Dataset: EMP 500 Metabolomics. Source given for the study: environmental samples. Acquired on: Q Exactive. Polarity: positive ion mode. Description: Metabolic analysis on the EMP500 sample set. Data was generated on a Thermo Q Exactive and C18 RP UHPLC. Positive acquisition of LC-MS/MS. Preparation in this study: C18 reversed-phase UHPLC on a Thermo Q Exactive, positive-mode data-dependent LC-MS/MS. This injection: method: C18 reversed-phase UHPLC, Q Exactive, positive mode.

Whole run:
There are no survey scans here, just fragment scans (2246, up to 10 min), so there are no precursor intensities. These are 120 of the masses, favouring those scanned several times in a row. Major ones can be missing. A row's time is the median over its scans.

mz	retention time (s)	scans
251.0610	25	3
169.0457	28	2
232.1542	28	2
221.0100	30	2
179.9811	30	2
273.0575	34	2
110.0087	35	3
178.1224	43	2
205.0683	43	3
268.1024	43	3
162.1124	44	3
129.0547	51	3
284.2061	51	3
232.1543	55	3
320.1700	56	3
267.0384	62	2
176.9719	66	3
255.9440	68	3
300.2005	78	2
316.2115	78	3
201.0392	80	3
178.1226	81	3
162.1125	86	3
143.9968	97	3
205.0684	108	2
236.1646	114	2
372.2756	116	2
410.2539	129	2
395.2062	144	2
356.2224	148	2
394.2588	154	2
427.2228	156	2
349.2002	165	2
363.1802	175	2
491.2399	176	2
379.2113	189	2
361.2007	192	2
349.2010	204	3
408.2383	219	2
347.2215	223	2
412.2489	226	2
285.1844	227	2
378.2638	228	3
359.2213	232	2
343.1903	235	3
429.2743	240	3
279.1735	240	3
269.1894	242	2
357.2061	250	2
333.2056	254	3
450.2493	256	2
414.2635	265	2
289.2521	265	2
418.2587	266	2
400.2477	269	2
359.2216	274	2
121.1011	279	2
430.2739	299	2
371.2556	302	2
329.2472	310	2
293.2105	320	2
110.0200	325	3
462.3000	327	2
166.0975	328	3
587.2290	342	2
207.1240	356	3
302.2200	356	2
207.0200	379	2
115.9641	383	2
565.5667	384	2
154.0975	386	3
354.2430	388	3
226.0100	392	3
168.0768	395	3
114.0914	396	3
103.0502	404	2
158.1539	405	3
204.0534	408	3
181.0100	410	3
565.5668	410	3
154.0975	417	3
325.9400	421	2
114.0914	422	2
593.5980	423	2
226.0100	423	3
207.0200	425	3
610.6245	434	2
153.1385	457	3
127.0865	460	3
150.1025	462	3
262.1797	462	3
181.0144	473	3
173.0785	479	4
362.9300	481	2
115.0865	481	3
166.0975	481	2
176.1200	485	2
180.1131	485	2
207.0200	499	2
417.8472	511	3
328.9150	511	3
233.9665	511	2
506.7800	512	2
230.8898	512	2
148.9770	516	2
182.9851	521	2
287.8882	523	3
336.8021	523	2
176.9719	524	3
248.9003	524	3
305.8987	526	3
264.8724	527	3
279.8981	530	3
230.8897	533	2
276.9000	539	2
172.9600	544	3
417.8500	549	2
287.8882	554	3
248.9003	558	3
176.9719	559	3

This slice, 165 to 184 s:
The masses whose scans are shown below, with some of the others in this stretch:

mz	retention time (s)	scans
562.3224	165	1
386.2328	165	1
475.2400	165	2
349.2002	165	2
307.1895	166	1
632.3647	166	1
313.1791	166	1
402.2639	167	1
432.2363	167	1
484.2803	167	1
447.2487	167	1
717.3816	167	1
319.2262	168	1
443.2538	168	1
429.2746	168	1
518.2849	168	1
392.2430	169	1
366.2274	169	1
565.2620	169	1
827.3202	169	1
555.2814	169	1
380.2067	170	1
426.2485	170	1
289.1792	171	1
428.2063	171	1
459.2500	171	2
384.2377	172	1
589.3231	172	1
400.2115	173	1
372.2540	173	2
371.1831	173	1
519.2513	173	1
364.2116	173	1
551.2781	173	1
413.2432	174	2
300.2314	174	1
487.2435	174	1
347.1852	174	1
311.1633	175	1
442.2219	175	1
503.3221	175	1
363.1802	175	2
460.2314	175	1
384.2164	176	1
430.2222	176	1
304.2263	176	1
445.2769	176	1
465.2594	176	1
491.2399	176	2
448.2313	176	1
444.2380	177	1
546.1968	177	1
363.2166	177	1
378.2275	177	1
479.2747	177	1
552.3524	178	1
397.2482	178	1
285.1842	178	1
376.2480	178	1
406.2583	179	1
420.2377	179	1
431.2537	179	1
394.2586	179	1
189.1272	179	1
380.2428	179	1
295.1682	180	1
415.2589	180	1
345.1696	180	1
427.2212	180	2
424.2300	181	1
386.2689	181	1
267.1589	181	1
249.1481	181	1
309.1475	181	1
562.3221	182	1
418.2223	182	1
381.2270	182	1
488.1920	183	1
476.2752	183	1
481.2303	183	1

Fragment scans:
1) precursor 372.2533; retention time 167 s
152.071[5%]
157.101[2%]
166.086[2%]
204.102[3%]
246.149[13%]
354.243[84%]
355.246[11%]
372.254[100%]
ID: C23H34NO3+; most likely C23H33NO3 as [M+H]+. No structure assigned. (p = 0.92).
Peak assignments: 372.254: C23H34NO3+ precursor; 354.243: C23H32NO2+ loss of H2O; 246.149: C15H20NO2+ loss of C8H14O; 152.071: C8H10NO2+

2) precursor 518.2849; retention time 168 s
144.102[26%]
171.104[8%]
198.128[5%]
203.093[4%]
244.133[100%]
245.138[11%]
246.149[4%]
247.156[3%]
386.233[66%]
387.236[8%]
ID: Ranked ion formulas (unconfirmed): C27H40N3O7+ 0.33. Low-mass fragments fit 144.102 C7H14NO2+.

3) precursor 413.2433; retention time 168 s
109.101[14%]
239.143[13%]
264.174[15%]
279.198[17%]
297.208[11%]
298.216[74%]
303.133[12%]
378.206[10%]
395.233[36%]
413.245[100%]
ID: Ion formula probably C24H33N2O4+. This scan alone may not settle the call. (p = 0.79).
Peak assignments: 413.245: C24H33N2O4+ precursor; 395.233: C24H31N2O3+ loss of H2O; 378.206: C24H28NO3+ loss of H2O + NH3; 303.133: C16H19N2O4+ loss of C8H14; 298.216: C20H28NO+ loss of C4H5NO3; 297.208: C20H27NO+•; 279.198: C20H25N+•; 264.174: C19H22N+ loss of C5H11NO4; 239.143: C17H19O+ loss of C7H14N2O3; 109.101: C8H13+

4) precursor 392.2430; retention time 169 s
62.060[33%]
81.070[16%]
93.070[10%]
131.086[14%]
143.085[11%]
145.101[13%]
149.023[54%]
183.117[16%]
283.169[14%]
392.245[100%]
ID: Ion formula probably C22H34NO5+. (p = 0.77).
Peak assignments: 392.245: C22H34NO5+ precursor; 283.169: C19H23O2+; 183.117: C14H15+; 149.023: C8H5O3+; 143.085: C11H11+; 93.070: C7H9+; 81.070: C6H9+; 62.060: C2H8NO+

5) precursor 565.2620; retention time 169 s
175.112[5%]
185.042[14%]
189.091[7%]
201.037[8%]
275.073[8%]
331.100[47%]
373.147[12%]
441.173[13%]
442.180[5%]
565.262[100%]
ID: Ion formula probably C27H42NaO11+. (p = 0.82).
Peak assignments: 565.262: C27H42NaO11+ precursor; 441.173: C19H30NaO10+ loss of C8H12O; 373.147: C15H26NaO9+ loss of C12H16O2; 331.100: C12H20NaO9+; 275.073: C9H16NaO8+; 201.037: C6H10NaO6+; 189.091: C12H13O2+; 185.042: C6H10NaO5+; 175.112: C12H15O+

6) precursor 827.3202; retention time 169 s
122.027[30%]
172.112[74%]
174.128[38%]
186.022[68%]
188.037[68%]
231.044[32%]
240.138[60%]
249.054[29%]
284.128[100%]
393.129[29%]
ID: Low-mass fragments fit 174.128 C12H16N+, 172.112 C12H14N+.

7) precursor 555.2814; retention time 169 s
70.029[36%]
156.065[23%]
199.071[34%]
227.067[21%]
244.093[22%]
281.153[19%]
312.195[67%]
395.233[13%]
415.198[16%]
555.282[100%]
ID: Ranked ion formulas (unconfirmed): C29H39N4O7+ 0.18. Low-mass fragments fit 156.065 C7H10NO3+, 70.029 C3H4NO+.

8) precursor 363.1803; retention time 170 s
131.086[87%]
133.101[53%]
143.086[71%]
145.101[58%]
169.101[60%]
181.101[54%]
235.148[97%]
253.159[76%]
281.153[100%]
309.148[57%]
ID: C20H27O6+; most likely C20H26O6 as [M+H]+. No structure assigned. (p = 0.93).
Peak assignments: 309.148: C20H21O3+ loss of 3 H2O; 281.153: C19H21O2+; 253.159: C18H21O+ loss of C2H6O5; 235.148: C18H19+; 181.101: C14H13+ loss of C6H14O6; 169.101: C13H13+ loss of C7H14O6; 143.086: C11H11+; 133.101: C10H13+

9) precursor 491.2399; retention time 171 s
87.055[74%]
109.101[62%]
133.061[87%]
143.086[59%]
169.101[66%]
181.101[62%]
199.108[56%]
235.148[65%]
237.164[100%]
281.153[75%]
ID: Low-mass fragments fit 169.101 C13H13+, 143.086 C11H11+, 109.101 C8H13+, 87.055 C3H7N2O+.

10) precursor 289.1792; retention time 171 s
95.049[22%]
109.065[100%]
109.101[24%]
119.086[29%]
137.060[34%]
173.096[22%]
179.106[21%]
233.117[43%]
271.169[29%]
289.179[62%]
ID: Composition C18H25O3+; not identified further. (p = 1.00).
Peak assignments: 289.179: C18H25O3+ precursor; 271.169: C18H23O2+ loss of H2O; 233.117: C14H17O3+ loss of C4H8; 179.106: C11H15O2+ loss of C7H10O; 173.096: C12H13O+ loss of C6H12O2; 137.060: C8H9O2+ loss of C10H16O; 119.086: C9H11+ loss of C9H14O3; 109.101: C8H13+ loss of C10H12O3; 109.065: C7H9O+ loss of C11H16O2; 95.049: C6H7O+ loss of C12H18O2

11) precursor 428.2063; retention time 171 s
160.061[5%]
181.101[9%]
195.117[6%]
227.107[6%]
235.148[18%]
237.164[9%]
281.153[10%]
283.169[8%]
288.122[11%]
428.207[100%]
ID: Ion formula probably C24H30NO6+. (p = 0.89).
Peak assignments: 428.207: C24H30NO6+ precursor; 288.122: C16H18NO4+ loss of C8H12O2; 283.169: C19H23O2+ loss of C5H7NO4; 281.153: C19H21O2+ loss of C5H9NO4; 237.164: C18H21+ loss of C6H9NO6; 235.148: C18H19+ loss of C6H11NO6; 227.107: C15H15O2+; 195.117: C15H15+; 181.101: C14H13+; 160.061: C6H10NO4+

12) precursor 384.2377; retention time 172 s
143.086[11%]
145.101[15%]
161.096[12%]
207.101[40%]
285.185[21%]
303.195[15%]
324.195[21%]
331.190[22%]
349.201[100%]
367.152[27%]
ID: [M+NH4]+ of C20H30O6, probably CC1CCC2(C)C(CC(O)C(O)C23CO3)C1(C)CCC1=CC(O)OC1=O. (p = 0.76).
Structure candidates for C20H30O6 [M+NH4]+, most likely first: CC1CCC2(C)C(CC(O)C(O)C23CO3)C1(C)CCC1=CC(O)OC1=O 0.76; other 0.24
Peak assignments: 349.201: C20H29O5+ loss of H2O + NH3; 331.190: C20H27O4+ loss of 2 H2O + NH3; 303.195: C19H27O3+; 285.185: C19H25O2+; 207.101: C12H15O3+ loss of C8H19NO3; 161.096: C11H13O+; 143.086: C11H11+

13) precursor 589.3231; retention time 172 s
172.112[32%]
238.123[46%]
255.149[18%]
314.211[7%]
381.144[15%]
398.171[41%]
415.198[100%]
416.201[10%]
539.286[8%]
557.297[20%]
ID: Ranked ion formulas (unconfirmed): C30H45N4O8+ 0.10. Neutral losses: CH4O to 557.297. Low-mass fragments fit 172.112 C12H14N+.

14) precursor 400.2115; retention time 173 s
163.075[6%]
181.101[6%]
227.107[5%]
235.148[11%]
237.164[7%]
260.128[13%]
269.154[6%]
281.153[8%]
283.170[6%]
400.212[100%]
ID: Ion formula probably C23H30NO5+. (p = 0.78).
Peak assignments: 400.212: C23H30NO5+ precursor; 283.170: C19H23O2+ loss of C4H7NO3; 281.153: C19H21O2+ loss of C4H9NO3; 269.154: C18H21O2+ loss of C5H9NO3; 260.128: C15H18NO3+ loss of C8H12O2; 237.164: C18H21+ loss of C5H9NO5; 235.148: C18H19+ loss of C5H11NO5; 227.107: C15H15O2+ loss of C8H15NO3; 181.101: C14H13+; 163.075: C10H11O2+

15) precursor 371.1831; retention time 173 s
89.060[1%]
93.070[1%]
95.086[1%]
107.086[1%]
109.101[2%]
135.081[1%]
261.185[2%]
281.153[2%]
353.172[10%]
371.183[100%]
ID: Ion formula probably C20H28NaO5+. (p = 0.83).
Peak assignments: 371.183: C20H28NaO5+ precursor; 353.172: C20H26NaO4+ loss of H2O; 281.153: C19H21O2+; 261.185: C17H25O2+ loss of C3H3NaO3; 135.081: C9H11O+; 109.101: C8H13+; 107.086: C8H11+; 95.086: C7H11+; 93.070: C7H9+

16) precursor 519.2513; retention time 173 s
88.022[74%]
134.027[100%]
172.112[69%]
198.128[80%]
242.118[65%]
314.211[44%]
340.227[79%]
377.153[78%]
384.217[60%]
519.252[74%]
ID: C27H39N2O6S+; most likely C27H38N2O6S as [M+H]+. No structure assigned. (p = 0.76).
Peak assignments: 519.252: C27H39N2O6S+ precursor; 384.217: C23H30NO4+ loss of C4H9NO2S; 377.153: C19H25N2O4S+ loss of C8H14O2; 340.227: C22H30NO2+ loss of C5H9NO4S; 314.211: C20H28NO2+; 242.118: C15H16NO2+; 198.128: C14H16N+; 172.112: C12H14N+; 134.027: C4H8NO2S+; 88.022: C3H6NS+

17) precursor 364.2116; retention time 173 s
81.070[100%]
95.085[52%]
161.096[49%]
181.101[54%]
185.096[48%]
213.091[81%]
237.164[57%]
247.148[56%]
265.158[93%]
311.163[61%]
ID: C20H30NO5+; most likely C20H26O5 as [M+NH4]+. No structure assigned. (p = 0.98).
Peak assignments: 311.163: C20H23O3+ loss of 2 H2O + NH3; 265.158: C19H21O+; 247.148: C19H19+; 237.164: C18H21+; 185.096: C13H13O+ loss of C7H17NO4; 181.101: C14H13+; 161.096: C11H13O+; 95.085: C7H11+; 81.070: C6H9+

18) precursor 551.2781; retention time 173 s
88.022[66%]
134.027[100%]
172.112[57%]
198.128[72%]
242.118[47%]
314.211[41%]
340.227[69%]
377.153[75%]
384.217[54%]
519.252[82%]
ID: Ranked ion formulas (unconfirmed): C28H43N2O7S+ 0.37. Neutral losses: CH4O to 519.252. Low-mass fragments fit 172.112 C12H14N+.

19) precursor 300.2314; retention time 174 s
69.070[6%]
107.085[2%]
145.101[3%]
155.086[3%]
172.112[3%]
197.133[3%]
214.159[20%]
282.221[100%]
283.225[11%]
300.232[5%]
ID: C20H30NO+; most likely C20H29NO as [M+H]+. No structure assigned. (p = 0.92).
Peak assignments: 300.232: C20H30NO+ precursor; 282.221: C20H28N+ loss of H2O; 214.159: C15H20N+ loss of C5H10O; 69.070: C5H9+

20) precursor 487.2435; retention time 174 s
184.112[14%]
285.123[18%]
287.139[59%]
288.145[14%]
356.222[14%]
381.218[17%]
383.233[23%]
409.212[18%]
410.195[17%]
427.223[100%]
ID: C26H35N2O7+; most likely C26H34N2O7 as [M+H]+. No structure assigned. (p = 0.79).
Peak assignments: 427.223: C24H31N2O5+ loss of C2H4O2; 410.195: C24H28NO5+ loss of C2H7NO2; 409.212: C24H29N2O4+ loss of C2H6O3; 383.233: C23H31N2O3+ loss of C3H4O4; 381.218: C23H29N2O3+ loss of C3H6O4; 356.222: C22H30NO3+ loss of C4H5NO4; 287.139: C16H19N2O3+; 285.123: C16H17N2O3+; 184.112: C13H14N+

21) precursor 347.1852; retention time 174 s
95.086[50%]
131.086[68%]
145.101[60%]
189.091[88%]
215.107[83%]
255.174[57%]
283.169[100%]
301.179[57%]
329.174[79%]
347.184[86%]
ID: Appears at about the same time as scan 17, and together they fit one molecule, C20H26O5, as [M+NH4]+ there and [M+H]+ here. The ion is then C20H27O5+.
Peak assignments: 347.184: C20H27O5+ precursor; 329.174: C20H25O4+ loss of H2O; 301.179: C19H25O3+ loss of CH2O2; 283.169: C19H23O2+ loss of CH2O2 + H2O; 255.174: C18H23O+ loss of C2H4O4; 215.107: C14H15O2+ loss of C6H12O3; 189.091: C12H13O2+ loss of C8H14O3; 95.086: C7H11+

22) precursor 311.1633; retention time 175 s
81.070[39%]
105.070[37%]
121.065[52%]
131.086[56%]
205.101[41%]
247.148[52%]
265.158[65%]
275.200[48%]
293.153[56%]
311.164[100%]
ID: Comes out with scan 17, and together they fit one molecule, C20H26O5, as [M+NH4]+ there and [M+H-2H2O]+ here. That would make the ion C20H23O3+.
Peak assignments: 311.164: C20H23O3+ precursor; 293.153: C20H21O2+ loss of H2O; 265.158: C19H21O+ loss of CH2O2; 247.148: C19H19+ loss of CH2O2 + H2O; 205.101: C16H13+ loss of C4H10O3; 121.065: C8H9O+ loss of C12H14O2; 105.070: C8H9+; 81.070: C6H9+

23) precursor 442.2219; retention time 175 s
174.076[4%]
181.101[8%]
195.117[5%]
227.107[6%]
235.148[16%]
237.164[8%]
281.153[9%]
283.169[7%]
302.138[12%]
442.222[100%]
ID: Composition C25H32NO6+; not identified further. (p = 0.97).
Peak assignments: 442.222: C25H32NO6+ precursor; 302.138: C17H20NO4+ loss of C8H12O2; 283.169: C19H23O2+ loss of C6H9NO4; 281.153: C19H21O2+ loss of C6H11NO4; 237.164: C18H21+; 235.148: C18H19+; 227.107: C15H15O2+; 195.117: C15H15+; 181.101: C14H13+; 174.076: C7H12NO4+

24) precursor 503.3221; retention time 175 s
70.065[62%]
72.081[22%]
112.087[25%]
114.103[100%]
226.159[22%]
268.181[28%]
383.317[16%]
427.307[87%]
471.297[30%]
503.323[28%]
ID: C27H43N4O5+; most likely C27H42N4O5 as [M+H]+. No structure assigned. (p = 0.82).
Peak assignments: 503.323: C27H43N4O5+ precursor; 471.297: C26H39N4O4+ loss of CH4O; 427.307: C25H39N4O2+ loss of C2H4O3; 268.181: C17H22N3+; 226.159: C16H20N+; 114.103: C5H12N3+; 112.087: C5H10N3+; 72.081: C4H10N+; 70.065: C4H8N+

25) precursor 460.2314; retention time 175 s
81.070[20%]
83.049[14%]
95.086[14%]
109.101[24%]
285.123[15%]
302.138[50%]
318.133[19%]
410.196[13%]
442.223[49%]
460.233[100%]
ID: Ion formula probably C25H34NO7+. (p = 0.78).
Peak assignments: 460.233: C25H34NO7+ precursor; 442.223: C25H32NO6+ loss of H2O; 410.196: C24H28NO5+; 318.133: C17H20NO5+ loss of C8H14O2; 302.138: C17H20NO4+ loss of C8H14O3; 109.101: C8H13+; 95.086: C7H11+; 83.049: C5H7O+; 81.070: C6H9+

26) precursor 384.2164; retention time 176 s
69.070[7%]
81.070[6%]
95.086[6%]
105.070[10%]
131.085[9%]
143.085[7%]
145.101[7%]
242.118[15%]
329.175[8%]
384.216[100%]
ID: Ion formula probably C23H30NO4+. (p = 0.80).
Peak assignments: 384.216: C23H30NO4+ precursor; 329.175: C20H25O4+ loss of C3H5N; 242.118: C15H16NO2+ loss of C8H14O2; 143.085: C11H11+; 105.070: C8H9+; 95.086: C7H11+; 81.070: C6H9+; 69.070: C5H9+

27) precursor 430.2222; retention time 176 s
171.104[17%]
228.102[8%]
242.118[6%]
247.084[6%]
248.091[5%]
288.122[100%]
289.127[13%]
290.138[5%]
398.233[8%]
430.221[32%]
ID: Composition C24H32NO6+; not identified further. (p = 0.97).
Peak assignments: 430.221: C24H32NO6+ precursor; 290.138: C16H20NO4+ loss of C8H12O2; 288.122: C16H18NO4+ loss of C8H14O2; 248.091: C13H14NO4+ loss of C11H18O2; 242.118: C15H16NO2+ loss of C9H16O4; 228.102: C14H14NO2+; 171.104: C12H13N+•

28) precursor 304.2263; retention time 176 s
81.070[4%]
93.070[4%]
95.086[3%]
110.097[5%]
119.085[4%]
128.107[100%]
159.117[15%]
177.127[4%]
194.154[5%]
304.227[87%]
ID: Composition C19H30NO2+; not identified further. (p = 0.94).
Peak assignments: 304.227: C19H30NO2+ precursor; 194.154: C12H20NO+ loss of C7H10O; 177.127: C12H17O+ loss of C7H13NO; 159.117: C12H15+ loss of C7H15NO2; 128.107: C7H14NO+ loss of C12H16O; 110.097: C7H12N+ loss of C12H18O2; 93.070: C7H9+

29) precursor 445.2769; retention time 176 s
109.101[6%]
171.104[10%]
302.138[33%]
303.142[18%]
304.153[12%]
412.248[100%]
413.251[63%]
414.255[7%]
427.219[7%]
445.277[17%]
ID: Neutral losses: CH4O to 413.251. Low-mass fragments fit 109.101 C8H13+.

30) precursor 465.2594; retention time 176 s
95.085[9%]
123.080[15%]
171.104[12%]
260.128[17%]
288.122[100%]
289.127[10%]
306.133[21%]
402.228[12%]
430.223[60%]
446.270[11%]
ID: Ion formula probably C24H37N2O7+. (p = 0.78).
Peak assignments: 430.223: C24H32NO6+ loss of H2O + NH3; 402.228: C23H32NO5+ loss of CH5NO2; 306.133: C16H20NO5+ loss of C8H17NO2; 288.122: C16H18NO4+ loss of C8H19NO3; 260.128: C15H18NO3+; 171.104: C12H13N+•; 123.080: C8H11O+; 95.085: C7H11+

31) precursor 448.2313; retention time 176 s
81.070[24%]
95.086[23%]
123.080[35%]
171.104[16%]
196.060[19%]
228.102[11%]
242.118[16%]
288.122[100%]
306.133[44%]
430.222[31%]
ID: C24H34NO7+; most likely C24H33NO7 as [M+H]+. No structure assigned. (p = 0.80).
Peak assignments: 430.222: C24H32NO6+ loss of H2O; 306.133: C16H20NO5+ loss of C8H14O2; 288.122: C16H18NO4+ loss of C8H16O3; 242.118: C15H16NO2+; 228.102: C14H14NO2+; 196.060: C9H10NO4+; 171.104: C12H13N+•; 123.080: C8H11O+; 95.086: C7H11+; 81.070: C6H9+

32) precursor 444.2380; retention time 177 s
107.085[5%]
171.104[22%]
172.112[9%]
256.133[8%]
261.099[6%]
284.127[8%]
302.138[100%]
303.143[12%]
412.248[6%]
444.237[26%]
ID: Composition C25H34NO6+; not identified further. (p = 0.95).
Peak assignments: 444.237: C25H34NO6+ precursor; 302.138: C17H20NO4+ loss of C8H14O2; 284.127: C17H18NO3+ loss of C8H16O3; 256.133: C16H18NO2+ loss of C9H16O4; 172.112: C12H14N+; 171.104: C12H13N+•; 107.085: C8H11+

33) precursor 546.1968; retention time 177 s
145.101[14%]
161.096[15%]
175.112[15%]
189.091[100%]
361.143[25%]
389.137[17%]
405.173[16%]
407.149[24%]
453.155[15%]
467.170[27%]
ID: Ion formula probably C27H32NO11+. (p = 0.57).
Peak assignments: 467.170: C26H27O8+ loss of CH5NO3; 453.155: C25H25O8+ loss of C2H7NO3; 407.149: C24H23O6+ loss of C3H9NO5; 389.137: C24H21O5+; 361.143: C23H21O4+ loss of C4H11NO7; 189.091: C12H13O2+; 175.112: C12H15O+; 161.096: C11H13O+

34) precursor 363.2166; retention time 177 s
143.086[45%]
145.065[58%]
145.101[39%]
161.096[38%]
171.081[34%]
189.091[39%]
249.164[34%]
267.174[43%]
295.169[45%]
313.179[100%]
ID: C21H31O5+; most likely C21H30O5 as [M+H]+. No structure assigned. (p = 0.91).
Structure candidates for C21H30O5 [M+H]+, most likely first: Microeunicellol B, C=C1CCC(C(C)C)C2C=C(C(=O)OC)CCC=C(C(=O)O)C(O)CC12 0.08; C=C1CC(O)C2OC2(C)CCC2C(=CC=CC(C)(C)OC)COC(=O)C12 0.05; other 0.87
Peak assignments: 313.179: C20H25O3+; 295.169: C20H23O2+; 267.174: C19H23O+; 249.164: C19H21+; 189.091: C12H13O2+ loss of C9H18O3; 171.081: C12H11O+ loss of C9H20O4; 161.096: C11H13O+; 145.065: C10H9O+; 143.086: C11H11+

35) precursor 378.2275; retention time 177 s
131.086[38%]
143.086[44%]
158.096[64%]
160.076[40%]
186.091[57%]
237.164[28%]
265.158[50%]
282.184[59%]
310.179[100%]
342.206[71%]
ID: Ion formula probably C21H32NO5+. (p = 0.78).
Peak assignments: 342.206: C21H28NO3+ loss of 2 H2O; 310.179: C20H24NO2+; 282.184: C19H24NO+; 265.158: C19H21O+; 237.164: C18H21+; 186.091: C12H12NO+ loss of C9H20O4; 160.076: C10H10NO+; 158.096: C11H12N+; 143.086: C11H11+

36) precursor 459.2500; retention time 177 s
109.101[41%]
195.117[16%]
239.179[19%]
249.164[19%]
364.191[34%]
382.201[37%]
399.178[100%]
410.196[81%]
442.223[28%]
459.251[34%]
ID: Neutral losses: NH3 to 442.223. Low-mass fragments fit 109.101 C8H13+.

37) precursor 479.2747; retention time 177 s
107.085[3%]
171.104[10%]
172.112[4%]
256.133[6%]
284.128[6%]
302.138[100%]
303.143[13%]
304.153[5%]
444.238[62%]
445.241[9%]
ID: Ion formula probably C25H39N2O7+. (p = 0.80).
Peak assignments: 444.238: C25H34NO6+ loss of H2O + NH3; 304.153: C17H22NO4+ loss of C8H17NO3; 302.138: C17H20NO4+ loss of C8H19NO3; 256.133: C16H18NO2+; 172.112: C12H14N+; 171.104: C12H13N+•

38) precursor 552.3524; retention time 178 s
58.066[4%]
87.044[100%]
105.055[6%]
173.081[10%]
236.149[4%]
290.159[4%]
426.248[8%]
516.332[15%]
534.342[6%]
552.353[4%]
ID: Ion formula probably C30H50NO8+. This scan alone may not settle the call. (p = 0.64).
Peak assignments: 552.353: C30H50NO8+ precursor; 534.342: C30H48NO7+ loss of H2O; 516.332: C30H46NO6+ loss of 2 H2O; 426.248: C22H36NO7+ loss of C8H14O; 236.149: C10H22NO5+; 173.081: C8H13O4+; 105.055: C4H9O3+; 87.044: C4H7O2+; 58.066: C3H8N+

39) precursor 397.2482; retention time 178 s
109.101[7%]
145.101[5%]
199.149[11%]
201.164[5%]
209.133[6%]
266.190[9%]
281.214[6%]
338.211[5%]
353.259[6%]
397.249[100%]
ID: Composition C24H33N2O3+; not identified further. (p = 0.94).
Peak assignments: 397.249: C24H33N2O3+ precursor; 353.259: C23H33N2O+ loss of CO2; 338.211: C22H28NO2+ loss of C2H5NO; 281.214: C20H27N+•; 266.190: C19H24N+ loss of C5H9NO3; 209.133: C16H17+ loss of C8H16N2O3; 201.164: C15H21+ loss of C9H12N2O3; 199.149: C15H19+ loss of C9H14N2O3; 109.101: C8H13+

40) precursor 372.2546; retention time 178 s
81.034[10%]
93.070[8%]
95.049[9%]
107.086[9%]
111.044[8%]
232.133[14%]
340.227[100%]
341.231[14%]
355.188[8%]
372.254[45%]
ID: Ion formula probably C23H34NO3+. (p = 0.51).
Peak assignments: 372.254: C23H34NO3+ precursor; 340.227: C22H30NO2+ loss of CH4O; 232.133: C14H18NO2+ loss of C9H16O; 111.044: C6H7O2+; 107.086: C8H11+; 95.049: C6H7O+; 93.070: C7H9+; 81.034: C5H5O+

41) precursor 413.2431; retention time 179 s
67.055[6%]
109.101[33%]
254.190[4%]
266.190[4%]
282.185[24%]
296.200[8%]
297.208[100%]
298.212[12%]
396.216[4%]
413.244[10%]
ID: Ion formula probably C24H33N2O4+. (p = 0.84).
Peak assignments: 413.244: C24H33N2O4+ precursor; 297.208: C20H27NO+•; 296.200: C20H26NO+ loss of C4H7NO3; 282.185: C19H24NO+ loss of C5H9NO3; 254.190: C18H24N+ loss of C6H9NO4; 109.101: C8H13+; 67.055: C5H7+

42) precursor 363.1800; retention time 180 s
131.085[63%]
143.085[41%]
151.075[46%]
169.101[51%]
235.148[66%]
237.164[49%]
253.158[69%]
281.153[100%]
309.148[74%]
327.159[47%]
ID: C20H27O6+; most likely C20H26O6 as [M+H]+. No structure assigned. (p = 0.94).
Peak assignments: 327.159: C20H23O4+ loss of 2 H2O; 309.148: C20H21O3+ loss of 3 H2O; 281.153: C19H21O2+; 253.158: C18H21O+ loss of C2H6O5; 237.164: C18H21+ loss of C2H6O6; 235.148: C18H19+; 169.101: C13H13+ loss of C7H14O6; 151.075: C9H11O2+; 143.085: C11H11+

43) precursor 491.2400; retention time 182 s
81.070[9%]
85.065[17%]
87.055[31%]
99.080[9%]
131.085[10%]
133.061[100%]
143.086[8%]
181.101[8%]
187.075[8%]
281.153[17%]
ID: Low-mass fragments fit 143.086 C11H11+, 99.080 C6H11O+, 87.055 C3H7N2O+, 85.065 C5H9O+, 81.070 C6H9+.

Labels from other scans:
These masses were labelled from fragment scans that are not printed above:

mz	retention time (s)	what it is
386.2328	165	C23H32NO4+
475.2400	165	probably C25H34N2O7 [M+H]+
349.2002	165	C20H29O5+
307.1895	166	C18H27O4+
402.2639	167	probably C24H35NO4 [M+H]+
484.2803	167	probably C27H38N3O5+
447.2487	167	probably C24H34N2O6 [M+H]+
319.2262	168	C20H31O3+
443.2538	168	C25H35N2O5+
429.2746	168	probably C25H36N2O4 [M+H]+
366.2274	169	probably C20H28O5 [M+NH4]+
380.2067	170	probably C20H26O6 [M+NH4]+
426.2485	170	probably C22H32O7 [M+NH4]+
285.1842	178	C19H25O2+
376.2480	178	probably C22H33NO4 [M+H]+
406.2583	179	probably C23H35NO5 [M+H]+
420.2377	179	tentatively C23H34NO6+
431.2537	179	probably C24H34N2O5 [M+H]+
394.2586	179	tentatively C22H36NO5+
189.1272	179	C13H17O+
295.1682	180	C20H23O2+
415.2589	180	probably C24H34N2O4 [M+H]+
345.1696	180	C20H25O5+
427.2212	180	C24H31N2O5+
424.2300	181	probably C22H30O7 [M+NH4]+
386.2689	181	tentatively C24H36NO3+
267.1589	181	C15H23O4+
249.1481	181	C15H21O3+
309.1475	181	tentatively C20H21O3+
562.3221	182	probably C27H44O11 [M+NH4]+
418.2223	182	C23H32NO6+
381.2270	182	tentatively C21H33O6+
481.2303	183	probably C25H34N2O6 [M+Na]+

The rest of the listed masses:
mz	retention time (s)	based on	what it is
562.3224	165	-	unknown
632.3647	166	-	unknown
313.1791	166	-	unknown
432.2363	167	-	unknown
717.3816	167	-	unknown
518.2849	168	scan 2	unknown
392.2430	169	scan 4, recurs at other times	tentatively C22H34NO5+ (perhaps background, or a peak's tail)
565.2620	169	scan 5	tentatively C27H42NaO11+
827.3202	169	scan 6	unknown
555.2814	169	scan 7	unknown
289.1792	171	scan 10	C18H25O3+
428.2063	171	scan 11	tentatively C24H30NO6+
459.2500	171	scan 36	unknown
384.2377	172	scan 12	likely CC1CCC2(C)C(CC(O)C(O)C23CO3)C1(C)CCC1=CC(O)OC1=O, C20H30O6 [M+NH4]+
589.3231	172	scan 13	unknown
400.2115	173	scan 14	tentatively C23H30NO5+
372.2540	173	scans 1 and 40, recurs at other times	probably C23H33NO3 [M+H]+ (perhaps background, or a peak's tail)
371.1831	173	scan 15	tentatively C20H28NaO5+
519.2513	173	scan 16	probably C27H38N2O6S [M+H]+
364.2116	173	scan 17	probably C20H26O5 [M+NH4]+
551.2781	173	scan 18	unknown
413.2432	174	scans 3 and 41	tentatively C24H33N2O4+
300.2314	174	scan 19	probably C20H29NO [M+H]+
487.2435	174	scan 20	probably C26H34N2O7 [M+H]+
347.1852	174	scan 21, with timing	probably [M+H]+ of the molecule that gives 364.2116 (C20H26O5)
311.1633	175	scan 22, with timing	probably [M+H-2H2O]+ of the molecule that gives 364.2116 (C20H26O5)
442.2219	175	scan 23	C25H32NO6+
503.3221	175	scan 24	probably C27H42N4O5 [M+H]+
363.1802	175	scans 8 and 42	probably C20H26O6 [M+H]+
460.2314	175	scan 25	tentatively C25H34NO7+
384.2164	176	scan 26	tentatively C23H30NO4+
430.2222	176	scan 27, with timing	probably [M+H-H2O]+ of the molecule that gives 448.2313 (C24H33NO7)
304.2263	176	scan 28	C19H30NO2+
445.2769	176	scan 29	unknown
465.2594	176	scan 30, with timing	probably [M+NH4]+ of the molecule that gives 448.2313 (C24H33NO7)
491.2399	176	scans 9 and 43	unknown
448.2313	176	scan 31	probably C24H33NO7 [M+H]+
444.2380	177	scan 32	C25H34NO6+
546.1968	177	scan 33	tentatively C27H32NO11+
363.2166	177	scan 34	probably C21H30O5 [M+H]+
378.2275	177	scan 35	tentatively C21H32NO5+
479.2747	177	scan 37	tentatively C25H39N2O7+
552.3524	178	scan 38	tentatively C30H50NO8+
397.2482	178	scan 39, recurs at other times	C24H33N2O3+ (perhaps background, or a peak's tail)
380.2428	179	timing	probably [M+NH4]+ of the molecule that gives 363.2166 (C21H30O5)
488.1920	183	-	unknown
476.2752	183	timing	probably [M+NH4]+ of the molecule that gives 481.2303 (C25H34N2O6)

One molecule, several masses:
- At 173 s, 3 masses probably come from one molecule, C20H26O5: 364.2116 [M+NH4]+, 347.1852 [M+H]+ and 311.1633 [M+H-2H2O]+.
- At 176 s, 3 masses probably come from one molecule, C24H33NO7: 448.2313 [M+H]+, 465.2594 [M+NH4]+ and 430.2222 [M+H-H2O]+.
- At 177 s, 2 masses probably come from one molecule, C21H30O5: 363.2166 [M+H]+ and 380.2428 [M+NH4]+.
- At 183 s, 2 masses probably come from one molecule, C25H34N2O6: 481.2303 [M+Na]+ and 476.2752 [M+NH4]+.